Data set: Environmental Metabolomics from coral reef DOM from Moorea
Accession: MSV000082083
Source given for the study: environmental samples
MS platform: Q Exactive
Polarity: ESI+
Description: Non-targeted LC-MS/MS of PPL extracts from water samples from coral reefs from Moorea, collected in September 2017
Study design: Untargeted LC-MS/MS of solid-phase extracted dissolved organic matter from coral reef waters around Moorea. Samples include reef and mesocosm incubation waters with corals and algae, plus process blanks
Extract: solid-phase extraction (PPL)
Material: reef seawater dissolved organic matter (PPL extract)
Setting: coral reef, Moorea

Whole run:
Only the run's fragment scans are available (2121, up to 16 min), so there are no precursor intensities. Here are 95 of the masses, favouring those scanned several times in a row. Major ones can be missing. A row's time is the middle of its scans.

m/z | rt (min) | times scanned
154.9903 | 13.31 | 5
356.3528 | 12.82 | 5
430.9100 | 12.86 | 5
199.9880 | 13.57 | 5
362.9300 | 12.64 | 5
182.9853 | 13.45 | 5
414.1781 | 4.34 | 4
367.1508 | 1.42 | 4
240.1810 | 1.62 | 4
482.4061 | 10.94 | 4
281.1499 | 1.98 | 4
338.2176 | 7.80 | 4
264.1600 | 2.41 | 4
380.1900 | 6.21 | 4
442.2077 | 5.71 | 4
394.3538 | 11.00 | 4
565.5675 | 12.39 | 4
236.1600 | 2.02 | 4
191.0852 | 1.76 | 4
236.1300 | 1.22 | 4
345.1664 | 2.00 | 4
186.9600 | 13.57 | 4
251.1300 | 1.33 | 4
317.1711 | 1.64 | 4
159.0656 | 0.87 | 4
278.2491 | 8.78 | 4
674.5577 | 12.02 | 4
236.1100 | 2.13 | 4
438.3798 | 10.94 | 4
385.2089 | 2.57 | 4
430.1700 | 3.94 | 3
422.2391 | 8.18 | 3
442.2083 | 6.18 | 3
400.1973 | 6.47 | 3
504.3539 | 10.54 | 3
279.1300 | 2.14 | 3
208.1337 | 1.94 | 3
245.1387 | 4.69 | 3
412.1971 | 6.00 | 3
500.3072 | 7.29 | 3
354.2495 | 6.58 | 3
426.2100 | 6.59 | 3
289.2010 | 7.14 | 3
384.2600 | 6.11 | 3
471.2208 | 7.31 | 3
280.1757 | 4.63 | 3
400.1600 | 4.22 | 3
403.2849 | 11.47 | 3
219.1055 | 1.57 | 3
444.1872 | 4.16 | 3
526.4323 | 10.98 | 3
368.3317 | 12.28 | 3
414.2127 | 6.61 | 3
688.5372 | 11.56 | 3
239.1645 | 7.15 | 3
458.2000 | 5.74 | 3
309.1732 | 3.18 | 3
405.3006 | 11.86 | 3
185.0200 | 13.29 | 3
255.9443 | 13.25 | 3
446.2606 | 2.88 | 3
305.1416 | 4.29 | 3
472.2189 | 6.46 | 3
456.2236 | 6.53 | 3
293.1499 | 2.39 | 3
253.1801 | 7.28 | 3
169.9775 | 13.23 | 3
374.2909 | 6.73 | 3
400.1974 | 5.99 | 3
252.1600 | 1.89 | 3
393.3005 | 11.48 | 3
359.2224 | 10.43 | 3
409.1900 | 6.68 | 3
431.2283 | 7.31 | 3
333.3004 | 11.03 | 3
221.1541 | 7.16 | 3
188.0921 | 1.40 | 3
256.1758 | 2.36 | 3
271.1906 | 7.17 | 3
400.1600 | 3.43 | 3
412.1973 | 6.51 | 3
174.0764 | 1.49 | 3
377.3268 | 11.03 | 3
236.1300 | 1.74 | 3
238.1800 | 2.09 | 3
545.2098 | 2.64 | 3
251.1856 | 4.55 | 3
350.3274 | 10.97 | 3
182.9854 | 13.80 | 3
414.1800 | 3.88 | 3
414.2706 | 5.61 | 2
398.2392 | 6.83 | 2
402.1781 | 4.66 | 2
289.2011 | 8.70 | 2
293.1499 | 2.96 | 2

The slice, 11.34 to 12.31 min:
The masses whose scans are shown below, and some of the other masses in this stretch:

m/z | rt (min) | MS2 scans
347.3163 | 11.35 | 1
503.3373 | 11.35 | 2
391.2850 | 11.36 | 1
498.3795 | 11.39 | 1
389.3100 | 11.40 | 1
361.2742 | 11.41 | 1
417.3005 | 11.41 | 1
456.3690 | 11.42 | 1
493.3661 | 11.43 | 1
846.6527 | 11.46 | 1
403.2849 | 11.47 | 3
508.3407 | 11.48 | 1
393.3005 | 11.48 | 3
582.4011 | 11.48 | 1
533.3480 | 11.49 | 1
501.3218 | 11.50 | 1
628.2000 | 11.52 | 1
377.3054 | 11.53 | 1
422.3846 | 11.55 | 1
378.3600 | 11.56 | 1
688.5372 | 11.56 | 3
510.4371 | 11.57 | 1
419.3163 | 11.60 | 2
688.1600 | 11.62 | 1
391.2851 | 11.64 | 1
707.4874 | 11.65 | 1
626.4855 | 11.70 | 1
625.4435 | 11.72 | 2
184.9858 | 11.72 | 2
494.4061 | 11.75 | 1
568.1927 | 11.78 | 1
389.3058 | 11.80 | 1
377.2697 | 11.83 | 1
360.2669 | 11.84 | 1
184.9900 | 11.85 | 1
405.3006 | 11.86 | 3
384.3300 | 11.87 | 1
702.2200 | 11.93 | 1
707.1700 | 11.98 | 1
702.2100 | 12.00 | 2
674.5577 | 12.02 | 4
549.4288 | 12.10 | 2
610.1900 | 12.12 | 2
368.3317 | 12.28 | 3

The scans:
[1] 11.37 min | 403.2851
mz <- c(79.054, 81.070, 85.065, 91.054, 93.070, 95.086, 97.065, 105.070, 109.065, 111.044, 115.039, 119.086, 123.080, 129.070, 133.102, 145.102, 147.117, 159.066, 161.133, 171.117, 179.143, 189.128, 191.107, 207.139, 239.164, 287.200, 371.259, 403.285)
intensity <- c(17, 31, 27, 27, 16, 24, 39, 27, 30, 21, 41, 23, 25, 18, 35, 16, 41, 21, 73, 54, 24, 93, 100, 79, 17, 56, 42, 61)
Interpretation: The ion is C25H39O4+. Estimated probability 0.93.
Peak formulas, by exact mass:
- 79.054 C6H7+
- 81.070 C6H9+
- 85.065 C5H9O+
- 91.054 C7H7+
- 93.070 C7H9+
- 95.086 C7H11+
- 97.065 C6H9O+
- 105.070 C8H9+
- 109.065 C7H9O+
- 111.044 C6H7O2+
- 115.039 C5H7O3+
- 119.086 C9H11+
- 123.080 C8H11O+
- 129.070 C10H9+
- 133.102 C10H13+
- 145.102 C11H13+
- 147.117 C11H15+
- 159.066 C7H11O4+
- 161.133 C12H17+
- 171.117 C13H15+
- 179.143 C12H19O+
- 189.128 C13H17O+
- 191.107 C12H15O2+
- 207.139 C13H19O2+
- 239.164 C14H23O3+
- 287.200 C19H27O2+
- 371.259 C24H35O3+
- 403.285 precursor

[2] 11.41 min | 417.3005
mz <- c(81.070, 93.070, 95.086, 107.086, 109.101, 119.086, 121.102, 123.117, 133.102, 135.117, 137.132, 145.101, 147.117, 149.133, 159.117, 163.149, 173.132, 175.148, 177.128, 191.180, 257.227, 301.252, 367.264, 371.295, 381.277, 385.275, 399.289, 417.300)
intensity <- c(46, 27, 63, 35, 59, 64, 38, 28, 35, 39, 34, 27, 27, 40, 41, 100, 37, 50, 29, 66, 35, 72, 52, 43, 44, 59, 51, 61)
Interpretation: The ion is C26H41O4+. Estimated probability 1.00.
Peak formulas, by exact mass:
- 81.070 C6H9+
- 93.070 C7H9+
- 95.086 C7H11+
- 107.086 C8H11+
- 109.101 C8H13+
- 119.086 C9H11+
- 121.102 C9H13+
- 123.117 C9H15+
- 133.102 C10H13+
- 135.117 C10H15+
- 137.132 C10H17+
- 145.101 C11H13+
- 147.117 C11H15+
- 149.133 C11H17+
- 159.117 C12H15+
- 163.149 C12H19+
- 173.132 C13H17+
- 175.148 C13H19+
- 177.128 C12H17O+
- 191.180 C14H23+
- 257.227 C19H29+
- 301.252 C21H33O+
- 367.264 C25H35O2+
- 371.295 C25H39O2+
- 385.275 C25H37O3+
- 399.289 C26H39O3+
- 417.300 precursor

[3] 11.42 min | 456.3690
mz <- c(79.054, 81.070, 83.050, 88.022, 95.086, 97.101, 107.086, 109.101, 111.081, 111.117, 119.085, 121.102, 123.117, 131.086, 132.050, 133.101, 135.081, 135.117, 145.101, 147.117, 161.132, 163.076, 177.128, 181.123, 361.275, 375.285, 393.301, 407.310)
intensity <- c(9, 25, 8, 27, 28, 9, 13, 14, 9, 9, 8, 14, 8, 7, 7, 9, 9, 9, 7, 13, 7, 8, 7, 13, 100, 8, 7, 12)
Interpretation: Ion formula probably C26H50NO5+. Estimated probability 0.83.
Peak formulas, by exact mass:
- 79.054 C6H7+
- 81.070 C6H9+
- 83.050 C5H7O+
- 95.086 C7H11+
- 97.101 C7H13+
- 107.086 C8H11+
- 109.101 C8H13+
- 111.081 C7H11O+
- 111.117 C8H15+
- 119.085 C9H11+
- 121.102 C9H13+
- 123.117 C9H15+
- 131.086 C10H11+
- 133.101 C10H13+
- 135.081 C9H11O+
- 135.117 C10H15+
- 145.101 C11H13+
- 147.117 C11H15+
- 161.132 C12H17+
- 163.076 C10H11O2+
- 177.128 C12H17O+
- 181.123 C11H17O2+
- 361.275 C23H37O3+
- 393.301 C24H41O4+

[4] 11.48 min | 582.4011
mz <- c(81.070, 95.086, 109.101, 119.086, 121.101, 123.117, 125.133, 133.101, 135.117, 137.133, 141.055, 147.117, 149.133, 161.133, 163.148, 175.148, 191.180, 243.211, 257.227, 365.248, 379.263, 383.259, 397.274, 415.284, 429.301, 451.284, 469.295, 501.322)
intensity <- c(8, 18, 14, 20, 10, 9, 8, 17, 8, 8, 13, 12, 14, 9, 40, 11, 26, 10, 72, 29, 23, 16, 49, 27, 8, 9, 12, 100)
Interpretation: Ion formula probably C32H56NO8+. Estimated probability 0.53.
Peak formulas, by exact mass:
- 81.070 C6H9+
- 95.086 C7H11+
- 109.101 C8H13+
- 119.086 C9H11+
- 121.101 C9H13+
- 123.117 C9H15+
- 125.133 C9H17+
- 133.101 C10H13+
- 135.117 C10H15+
- 137.133 C10H17+
- 141.055 C7H9O3+
- 147.117 C11H15+
- 149.133 C11H17+
- 161.133 C12H17+
- 163.148 C12H19+
- 175.148 C13H19+
- 191.180 C14H23+
- 243.211 C18H27+
- 257.227 C19H29+
- 451.284 C29H39O4+
- 469.295 C29H41O5+
- 501.322 C30H45O6+

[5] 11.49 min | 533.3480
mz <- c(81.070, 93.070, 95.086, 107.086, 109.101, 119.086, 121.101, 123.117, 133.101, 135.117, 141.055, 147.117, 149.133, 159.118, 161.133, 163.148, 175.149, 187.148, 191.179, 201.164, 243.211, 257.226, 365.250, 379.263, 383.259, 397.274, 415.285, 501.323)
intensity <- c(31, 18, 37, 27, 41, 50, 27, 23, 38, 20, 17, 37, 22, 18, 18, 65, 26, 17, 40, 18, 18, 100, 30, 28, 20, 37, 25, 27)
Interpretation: Likely formula C31H48O7 ([M+H]+, ion C31H49O7+). Estimated probability 0.86.
Peak formulas, by exact mass:
- 81.070 C6H9+
- 93.070 C7H9+
- 95.086 C7H11+
- 107.086 C8H11+
- 109.101 C8H13+
- 119.086 C9H11+
- 121.101 C9H13+
- 123.117 C9H15+
- 133.101 C10H13+
- 135.117 C10H15+
- 141.055 C7H9O3+
- 147.117 C11H15+
- 149.133 C11H17+
- 159.118 C12H15+
- 161.133 C12H17+
- 163.148 C12H19+
- 175.149 C13H19+
- 187.148 C14H19+
- 191.179 C14H23+
- 201.164 C15H21+
- 243.211 C18H27+
- 257.226 C19H29+
- 383.259 C25H35O3+
- 397.274 C26H37O3+
- 415.285 C26H39O4+
- 501.323 C30H45O6+

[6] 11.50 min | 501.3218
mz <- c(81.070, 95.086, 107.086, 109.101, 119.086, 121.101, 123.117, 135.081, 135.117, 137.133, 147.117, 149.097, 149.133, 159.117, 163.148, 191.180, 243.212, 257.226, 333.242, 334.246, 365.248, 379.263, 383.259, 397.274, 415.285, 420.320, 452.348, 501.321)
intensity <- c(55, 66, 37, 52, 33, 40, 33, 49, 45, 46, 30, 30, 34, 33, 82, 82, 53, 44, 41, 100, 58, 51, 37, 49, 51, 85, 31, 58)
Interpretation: The ion is C30H45O6+. Estimated probability 1.00.
Peak formulas, by exact mass:
- 81.070 C6H9+
- 95.086 C7H11+
- 107.086 C8H11+
- 109.101 C8H13+
- 119.086 C9H11+
- 121.101 C9H13+
- 123.117 C9H15+
- 135.081 C9H11O+
- 135.117 C10H15+
- 137.133 C10H17+
- 147.117 C11H15+
- 149.097 C10H13O+
- 149.133 C11H17+
- 159.117 C12H15+
- 163.148 C12H19+
- 191.180 C14H23+
- 243.212 C18H27+
- 257.226 C19H29+
- 333.242 C21H33O3+
- 365.248 C25H33O2+
- 379.263 C26H35O2+
- 383.259 C25H35O3+
- 397.274 C26H37O3+
- 415.285 C26H39O4+
- 501.321 precursor

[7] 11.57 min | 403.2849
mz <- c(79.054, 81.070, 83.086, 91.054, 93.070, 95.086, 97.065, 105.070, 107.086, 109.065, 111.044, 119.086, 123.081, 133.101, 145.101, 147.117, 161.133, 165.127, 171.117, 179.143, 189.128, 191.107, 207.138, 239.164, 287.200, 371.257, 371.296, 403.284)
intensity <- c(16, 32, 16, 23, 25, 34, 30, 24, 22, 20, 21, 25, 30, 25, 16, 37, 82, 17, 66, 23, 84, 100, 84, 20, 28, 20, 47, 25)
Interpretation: The ion is C25H39O4+. Estimated probability 0.93.
Peak formulas, by exact mass:
- 79.054 C6H7+
- 81.070 C6H9+
- 83.086 C6H11+
- 91.054 C7H7+
- 93.070 C7H9+
- 95.086 C7H11+
- 97.065 C6H9O+
- 105.070 C8H9+
- 107.086 C8H11+
- 109.065 C7H9O+
- 111.044 C6H7O2+
- 119.086 C9H11+
- 123.081 C8H11O+
- 133.101 C10H13+
- 145.101 C11H13+
- 147.117 C11H15+
- 161.133 C12H17+
- 165.127 C11H17O+
- 171.117 C13H15+
- 179.143 C12H19O+
- 189.128 C13H17O+
- 191.107 C12H15O2+
- 207.138 C13H19O2+
- 239.164 C14H23O3+
- 287.200 C19H27O2+
- 403.284 precursor

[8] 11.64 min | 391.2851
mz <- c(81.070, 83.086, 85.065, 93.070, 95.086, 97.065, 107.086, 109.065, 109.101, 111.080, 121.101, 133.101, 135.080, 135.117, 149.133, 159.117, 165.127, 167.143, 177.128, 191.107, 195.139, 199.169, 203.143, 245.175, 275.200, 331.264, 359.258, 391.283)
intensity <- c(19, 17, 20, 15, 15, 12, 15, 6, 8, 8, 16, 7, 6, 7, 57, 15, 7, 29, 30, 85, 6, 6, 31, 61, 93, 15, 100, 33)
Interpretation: Ion formula probably C24H39O4+. Estimated probability 0.88.
Peak formulas, by exact mass:
- 81.070 C6H9+
- 83.086 C6H11+
- 85.065 C5H9O+
- 93.070 C7H9+
- 95.086 C7H11+
- 97.065 C6H9O+
- 107.086 C8H11+
- 109.065 C7H9O+
- 109.101 C8H13+
- 111.080 C7H11O+
- 121.101 C9H13+
- 133.101 C10H13+
- 135.080 C9H11O+
- 135.117 C10H15+
- 149.133 C11H17+
- 159.117 C12H15+
- 165.127 C11H17O+
- 167.143 C11H19O+
- 177.128 C12H17O+
- 191.107 C12H15O2+
- 195.139 C12H19O2+
- 199.169 C12H23O2+
- 203.143 C14H19O+
- 245.175 C13H25O4+
- 275.200 C18H27O2+
- 331.264 C22H35O2+
- 359.258 C23H35O3+
- 391.283 precursor

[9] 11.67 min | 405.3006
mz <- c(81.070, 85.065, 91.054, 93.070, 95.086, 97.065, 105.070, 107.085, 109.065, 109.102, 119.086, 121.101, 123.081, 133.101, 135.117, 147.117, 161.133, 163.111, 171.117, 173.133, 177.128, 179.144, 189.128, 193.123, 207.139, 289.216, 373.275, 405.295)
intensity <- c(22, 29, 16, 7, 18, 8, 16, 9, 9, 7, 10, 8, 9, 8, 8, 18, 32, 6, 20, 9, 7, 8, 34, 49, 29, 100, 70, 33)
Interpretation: The ion is C25H41O4+. Estimated probability 0.91.
Peak formulas, by exact mass:
- 81.070 C6H9+
- 85.065 C5H9O+
- 91.054 C7H7+
- 93.070 C7H9+
- 95.086 C7H11+
- 97.065 C6H9O+
- 105.070 C8H9+
- 107.085 C8H11+
- 109.065 C7H9O+
- 109.102 C8H13+
- 119.086 C9H11+
- 121.101 C9H13+
- 123.081 C8H11O+
- 133.101 C10H13+
- 135.117 C10H15+
- 147.117 C11H15+
- 161.133 C12H17+
- 163.111 C11H15O+
- 171.117 C13H15+
- 173.133 C13H17+
- 177.128 C12H17O+
- 189.128 C13H17O+
- 193.123 C12H17O2+
- 207.139 C13H19O2+
- 289.216 C19H29O2+
- 373.275 C24H37O3+

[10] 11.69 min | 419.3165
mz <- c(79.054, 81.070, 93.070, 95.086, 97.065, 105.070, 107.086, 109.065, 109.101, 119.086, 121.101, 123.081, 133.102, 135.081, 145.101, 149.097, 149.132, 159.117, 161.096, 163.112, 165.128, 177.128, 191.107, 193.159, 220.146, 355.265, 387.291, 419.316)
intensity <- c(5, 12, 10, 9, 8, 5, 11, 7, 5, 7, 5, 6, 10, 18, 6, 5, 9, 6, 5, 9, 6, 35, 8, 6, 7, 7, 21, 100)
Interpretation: The ion is C26H43O4+. Estimated probability 1.00.
Peak formulas, by exact mass:
- 79.054 C6H7+
- 81.070 C6H9+
- 93.070 C7H9+
- 95.086 C7H11+
- 97.065 C6H9O+
- 105.070 C8H9+
- 107.086 C8H11+
- 109.065 C7H9O+
- 109.101 C8H13+
- 119.086 C9H11+
- 121.101 C9H13+
- 123.081 C8H11O+
- 133.102 C10H13+
- 135.081 C9H11O+
- 145.101 C11H13+
- 149.097 C10H13O+
- 149.132 C11H17+
- 159.117 C12H15+
- 161.096 C11H13O+
- 163.112 C11H15O+
- 165.128 C11H17O+
- 177.128 C12H17O+
- 191.107 C12H15O2+
- 193.159 C13H21O+
- 220.146 C14H20O2+•
- 355.265 C24H35O2+
- 387.291 C25H39O3+
- 419.316 precursor

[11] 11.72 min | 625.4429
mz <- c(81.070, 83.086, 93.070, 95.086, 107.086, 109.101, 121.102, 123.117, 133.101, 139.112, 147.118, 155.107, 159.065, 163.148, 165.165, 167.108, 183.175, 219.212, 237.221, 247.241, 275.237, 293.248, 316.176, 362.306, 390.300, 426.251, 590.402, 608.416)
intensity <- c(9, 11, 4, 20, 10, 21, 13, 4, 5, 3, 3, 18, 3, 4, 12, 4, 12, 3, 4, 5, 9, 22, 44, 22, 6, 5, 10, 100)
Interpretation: Likely formula C34H57NO8 ([M+NH4]+, ion C34H61N2O8+). Estimated probability 0.77.
Peak formulas, by exact mass:
- 81.070 C6H9+
- 83.086 C6H11+
- 93.070 C7H9+
- 95.086 C7H11+
- 107.086 C8H11+
- 109.101 C8H13+
- 121.102 C9H13+
- 123.117 C9H15+
- 133.101 C10H13+
- 155.107 C9H15O2+
- 163.148 C12H19+
- 165.165 C12H21+
- 183.175 C12H23O+
- 237.221 C16H29O+
- 275.237 C19H31O+
- 293.248 C19H33O2+
- 316.176 C15H26NO6+
- 362.306 C23H40NO2+
- 390.300 C24H40NO3+
- 608.416 C34H58NO8+

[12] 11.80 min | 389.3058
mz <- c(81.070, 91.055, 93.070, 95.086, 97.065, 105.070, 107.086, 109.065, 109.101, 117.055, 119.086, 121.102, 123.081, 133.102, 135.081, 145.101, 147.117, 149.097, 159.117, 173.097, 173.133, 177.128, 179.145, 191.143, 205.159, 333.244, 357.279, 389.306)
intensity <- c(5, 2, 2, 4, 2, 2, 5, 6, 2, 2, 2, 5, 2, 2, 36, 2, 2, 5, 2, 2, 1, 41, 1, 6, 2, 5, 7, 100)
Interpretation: The ion is C25H41O3+. Estimated probability 0.98.
Peak formulas, by exact mass:
- 81.070 C6H9+
- 91.055 C7H7+
- 93.070 C7H9+
- 95.086 C7H11+
- 105.070 C8H9+
- 107.086 C8H11+
- 109.065 C7H9O+
- 109.101 C8H13+
- 117.055 C5H9O3+
- 119.086 C9H11+
- 121.102 C9H13+
- 123.081 C8H11O+
- 133.102 C10H13+
- 135.081 C9H11O+
- 145.101 C11H13+
- 149.097 C10H13O+
- 159.117 C12H15+
- 173.097 C12H13O+
- 177.128 C12H17O+
- 191.143 C13H19O+
- 205.159 C14H21O+
- 333.244 C21H33O3+
- 357.279 C24H37O2+
- 389.306 precursor

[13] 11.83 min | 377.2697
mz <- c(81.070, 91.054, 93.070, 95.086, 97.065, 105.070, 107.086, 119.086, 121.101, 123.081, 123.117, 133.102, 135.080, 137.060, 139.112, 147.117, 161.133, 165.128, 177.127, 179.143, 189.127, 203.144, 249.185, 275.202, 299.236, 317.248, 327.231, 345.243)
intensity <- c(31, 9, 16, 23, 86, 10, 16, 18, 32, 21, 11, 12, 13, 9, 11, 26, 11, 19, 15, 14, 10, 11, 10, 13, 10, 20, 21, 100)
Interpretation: Ion formula probably C23H37O4+. Estimated probability 0.84.
Peak formulas, by exact mass:
- 81.070 C6H9+
- 91.054 C7H7+
- 93.070 C7H9+
- 95.086 C7H11+
- 97.065 C6H9O+
- 105.070 C8H9+
- 107.086 C8H11+
- 119.086 C9H11+
- 121.101 C9H13+
- 123.081 C8H11O+
- 123.117 C9H15+
- 133.102 C10H13+
- 135.080 C9H11O+
- 137.060 C8H9O2+
- 139.112 C9H15O+
- 147.117 C11H15+
- 161.133 C12H17+
- 165.128 C11H17O+
- 177.127 C12H17O+
- 179.143 C12H19O+
- 189.127 C13H17O+
- 203.144 C14H19O+
- 249.185 C16H25O2+
- 275.202 C18H27O2+
- 317.248 C21H33O2+
- 345.243 C22H33O3+

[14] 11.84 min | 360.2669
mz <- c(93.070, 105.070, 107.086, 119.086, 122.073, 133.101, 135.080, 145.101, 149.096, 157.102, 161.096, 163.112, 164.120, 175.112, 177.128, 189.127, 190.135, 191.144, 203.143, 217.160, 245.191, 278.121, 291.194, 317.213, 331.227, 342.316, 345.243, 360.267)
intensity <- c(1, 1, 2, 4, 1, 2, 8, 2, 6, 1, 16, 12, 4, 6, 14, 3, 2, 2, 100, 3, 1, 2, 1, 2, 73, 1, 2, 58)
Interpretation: Small ions: 149.096 C10H13O+, 135.080 C9H11O+. No confident formula. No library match.

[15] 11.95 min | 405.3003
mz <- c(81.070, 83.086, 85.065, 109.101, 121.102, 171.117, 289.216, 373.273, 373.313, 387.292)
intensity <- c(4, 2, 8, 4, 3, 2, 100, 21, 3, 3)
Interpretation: The ion is C25H41O4+. Estimated probability 0.94.
Peak formulas, by exact mass:
- 85.065 C5H9O+
- 289.216 C19H29O2+
- 373.273 C24H37O3+

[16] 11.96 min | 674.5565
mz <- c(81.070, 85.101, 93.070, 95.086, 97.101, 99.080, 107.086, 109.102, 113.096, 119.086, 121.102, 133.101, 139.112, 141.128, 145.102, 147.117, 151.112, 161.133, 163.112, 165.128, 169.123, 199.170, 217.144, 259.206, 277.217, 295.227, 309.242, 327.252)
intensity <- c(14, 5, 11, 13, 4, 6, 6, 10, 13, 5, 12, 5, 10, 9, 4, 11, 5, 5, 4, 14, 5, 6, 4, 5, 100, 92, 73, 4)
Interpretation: Likely formula C38H72O8 ([M+NH4]+, ion C38H76NO8+). Estimated probability 0.96.
Peak formulas, by exact mass:
- 81.070 C6H9+
- 85.101 C6H13+
- 93.070 C7H9+
- 95.086 C7H11+
- 97.101 C7H13+
- 99.080 C6H11O+
- 107.086 C8H11+
- 109.102 C8H13+
- 113.096 C7H13O+
- 119.086 C9H11+
- 121.102 C9H13+
- 133.101 C10H13+
- 139.112 C9H15O+
- 141.128 C9H17O+
- 145.102 C11H13+
- 147.117 C11H15+
- 151.112 C10H15O+
- 161.133 C12H17+
- 163.112 C11H15O+
- 165.128 C11H17O+
- 169.123 C10H17O2+
- 199.170 C12H23O2+
- 217.144 C11H21O4+
- 259.206 C18H27O+
- 277.217 C18H29O2+
- 295.227 C18H31O3+
- 309.242 C19H33O3+
- 327.252 C19H35O4+

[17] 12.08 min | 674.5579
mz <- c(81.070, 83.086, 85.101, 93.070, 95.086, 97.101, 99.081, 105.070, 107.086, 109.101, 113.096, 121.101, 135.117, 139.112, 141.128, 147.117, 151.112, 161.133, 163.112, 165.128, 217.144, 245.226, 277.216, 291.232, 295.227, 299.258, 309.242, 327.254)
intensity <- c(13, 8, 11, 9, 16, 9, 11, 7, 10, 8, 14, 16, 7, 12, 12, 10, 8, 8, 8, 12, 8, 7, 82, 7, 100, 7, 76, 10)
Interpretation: The ion is C38H76NO8+. Estimated probability 0.97.
Peak formulas, by exact mass:
- 81.070 C6H9+
- 83.086 C6H11+
- 85.101 C6H13+
- 93.070 C7H9+
- 95.086 C7H11+
- 97.101 C7H13+
- 99.081 C6H11O+
- 105.070 C8H9+
- 107.086 C8H11+
- 109.101 C8H13+
- 113.096 C7H13O+
- 121.101 C9H13+
- 135.117 C10H15+
- 139.112 C9H15O+
- 141.128 C9H17O+
- 147.117 C11H15+
- 151.112 C10H15O+
- 161.133 C12H17+
- 163.112 C11H15O+
- 165.128 C11H17O+
- 217.144 C11H21O4+
- 245.226 C18H29+
- 277.216 C18H29O2+
- 291.232 C19H31O2+
- 295.227 C18H31O3+
- 299.258 C18H35O3+
- 309.242 C19H33O3+
- 327.254 C19H35O4+

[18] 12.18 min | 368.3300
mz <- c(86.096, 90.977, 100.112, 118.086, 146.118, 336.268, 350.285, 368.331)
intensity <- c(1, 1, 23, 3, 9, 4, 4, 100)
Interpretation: The ion is C24H43NNa+. Another ion of the same compound would help confirm this. Estimated probability 0.94.
Peak formulas, by exact mass:
- 86.096 C5H12N+
- 100.112 C6H14N+
- 368.331 precursor

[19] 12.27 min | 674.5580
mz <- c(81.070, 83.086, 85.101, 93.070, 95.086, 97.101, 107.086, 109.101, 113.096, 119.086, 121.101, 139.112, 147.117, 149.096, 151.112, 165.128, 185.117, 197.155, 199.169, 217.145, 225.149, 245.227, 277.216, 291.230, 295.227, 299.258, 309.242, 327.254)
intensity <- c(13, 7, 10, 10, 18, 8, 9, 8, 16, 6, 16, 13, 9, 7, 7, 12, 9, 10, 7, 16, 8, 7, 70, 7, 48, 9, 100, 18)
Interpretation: The ion is C38H76NO8+. Estimated probability 0.97.
Peak formulas, by exact mass:
- 81.070 C6H9+
- 83.086 C6H11+
- 85.101 C6H13+
- 93.070 C7H9+
- 95.086 C7H11+
- 97.101 C7H13+
- 107.086 C8H11+
- 109.101 C8H13+
- 113.096 C7H13O+
- 119.086 C9H11+
- 121.101 C9H13+
- 139.112 C9H15O+
- 147.117 C11H15+
- 149.096 C10H13O+
- 151.112 C10H15O+
- 165.128 C11H17O+
- 185.117 C10H17O3+
- 197.155 C12H21O2+
- 199.169 C12H23O2+
- 217.145 C11H21O4+
- 225.149 C13H21O3+
- 245.227 C18H29+
- 277.216 C18H29O2+
- 295.227 C18H31O3+
- 299.258 C18H35O3+
- 309.242 C19H33O3+
- 327.254 C19H35O4+

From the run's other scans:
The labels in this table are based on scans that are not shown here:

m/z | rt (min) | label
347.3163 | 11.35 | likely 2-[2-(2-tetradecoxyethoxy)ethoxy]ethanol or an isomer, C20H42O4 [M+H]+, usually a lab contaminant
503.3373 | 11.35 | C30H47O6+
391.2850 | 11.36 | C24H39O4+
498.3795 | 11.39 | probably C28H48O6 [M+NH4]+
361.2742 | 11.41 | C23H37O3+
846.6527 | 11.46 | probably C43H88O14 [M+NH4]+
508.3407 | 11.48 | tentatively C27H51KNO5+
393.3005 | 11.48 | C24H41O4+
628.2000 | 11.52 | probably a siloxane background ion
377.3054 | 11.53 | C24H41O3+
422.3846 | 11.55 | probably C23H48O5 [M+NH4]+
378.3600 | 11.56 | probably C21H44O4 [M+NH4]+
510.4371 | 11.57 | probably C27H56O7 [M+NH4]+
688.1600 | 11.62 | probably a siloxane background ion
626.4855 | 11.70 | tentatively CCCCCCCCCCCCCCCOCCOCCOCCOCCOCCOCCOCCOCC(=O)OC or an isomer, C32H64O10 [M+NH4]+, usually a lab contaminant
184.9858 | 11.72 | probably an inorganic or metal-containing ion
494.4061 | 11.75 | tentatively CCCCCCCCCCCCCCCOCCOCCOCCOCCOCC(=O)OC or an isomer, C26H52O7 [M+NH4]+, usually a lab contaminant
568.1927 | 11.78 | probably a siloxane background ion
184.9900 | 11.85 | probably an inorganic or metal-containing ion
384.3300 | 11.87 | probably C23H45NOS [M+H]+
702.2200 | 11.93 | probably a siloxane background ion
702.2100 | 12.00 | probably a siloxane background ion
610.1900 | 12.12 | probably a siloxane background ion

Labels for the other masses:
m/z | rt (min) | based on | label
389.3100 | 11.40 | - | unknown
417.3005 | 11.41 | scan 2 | C26H41O4+
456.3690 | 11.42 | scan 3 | tentatively C26H50NO5+
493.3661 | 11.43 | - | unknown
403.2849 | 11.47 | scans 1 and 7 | C25H39O4+
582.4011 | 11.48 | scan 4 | tentatively C32H56NO8+
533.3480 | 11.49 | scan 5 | probably C31H48O7 [M+H]+
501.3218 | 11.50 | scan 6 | C30H45O6+
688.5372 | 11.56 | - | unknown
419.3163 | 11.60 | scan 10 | C26H43O4+
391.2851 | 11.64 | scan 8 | tentatively C24H39O4+
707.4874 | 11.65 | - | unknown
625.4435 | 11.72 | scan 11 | probably C34H57NO8 [M+NH4]+
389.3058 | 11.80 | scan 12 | C25H41O3+
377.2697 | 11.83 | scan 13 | tentatively C23H37O4+
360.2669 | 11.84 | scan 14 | unknown
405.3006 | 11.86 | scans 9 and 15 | C25H41O4+
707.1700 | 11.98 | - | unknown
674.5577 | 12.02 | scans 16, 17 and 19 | probably C38H72O8 [M+NH4]+
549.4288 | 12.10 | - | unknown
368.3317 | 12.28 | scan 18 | probably C24H43NNa+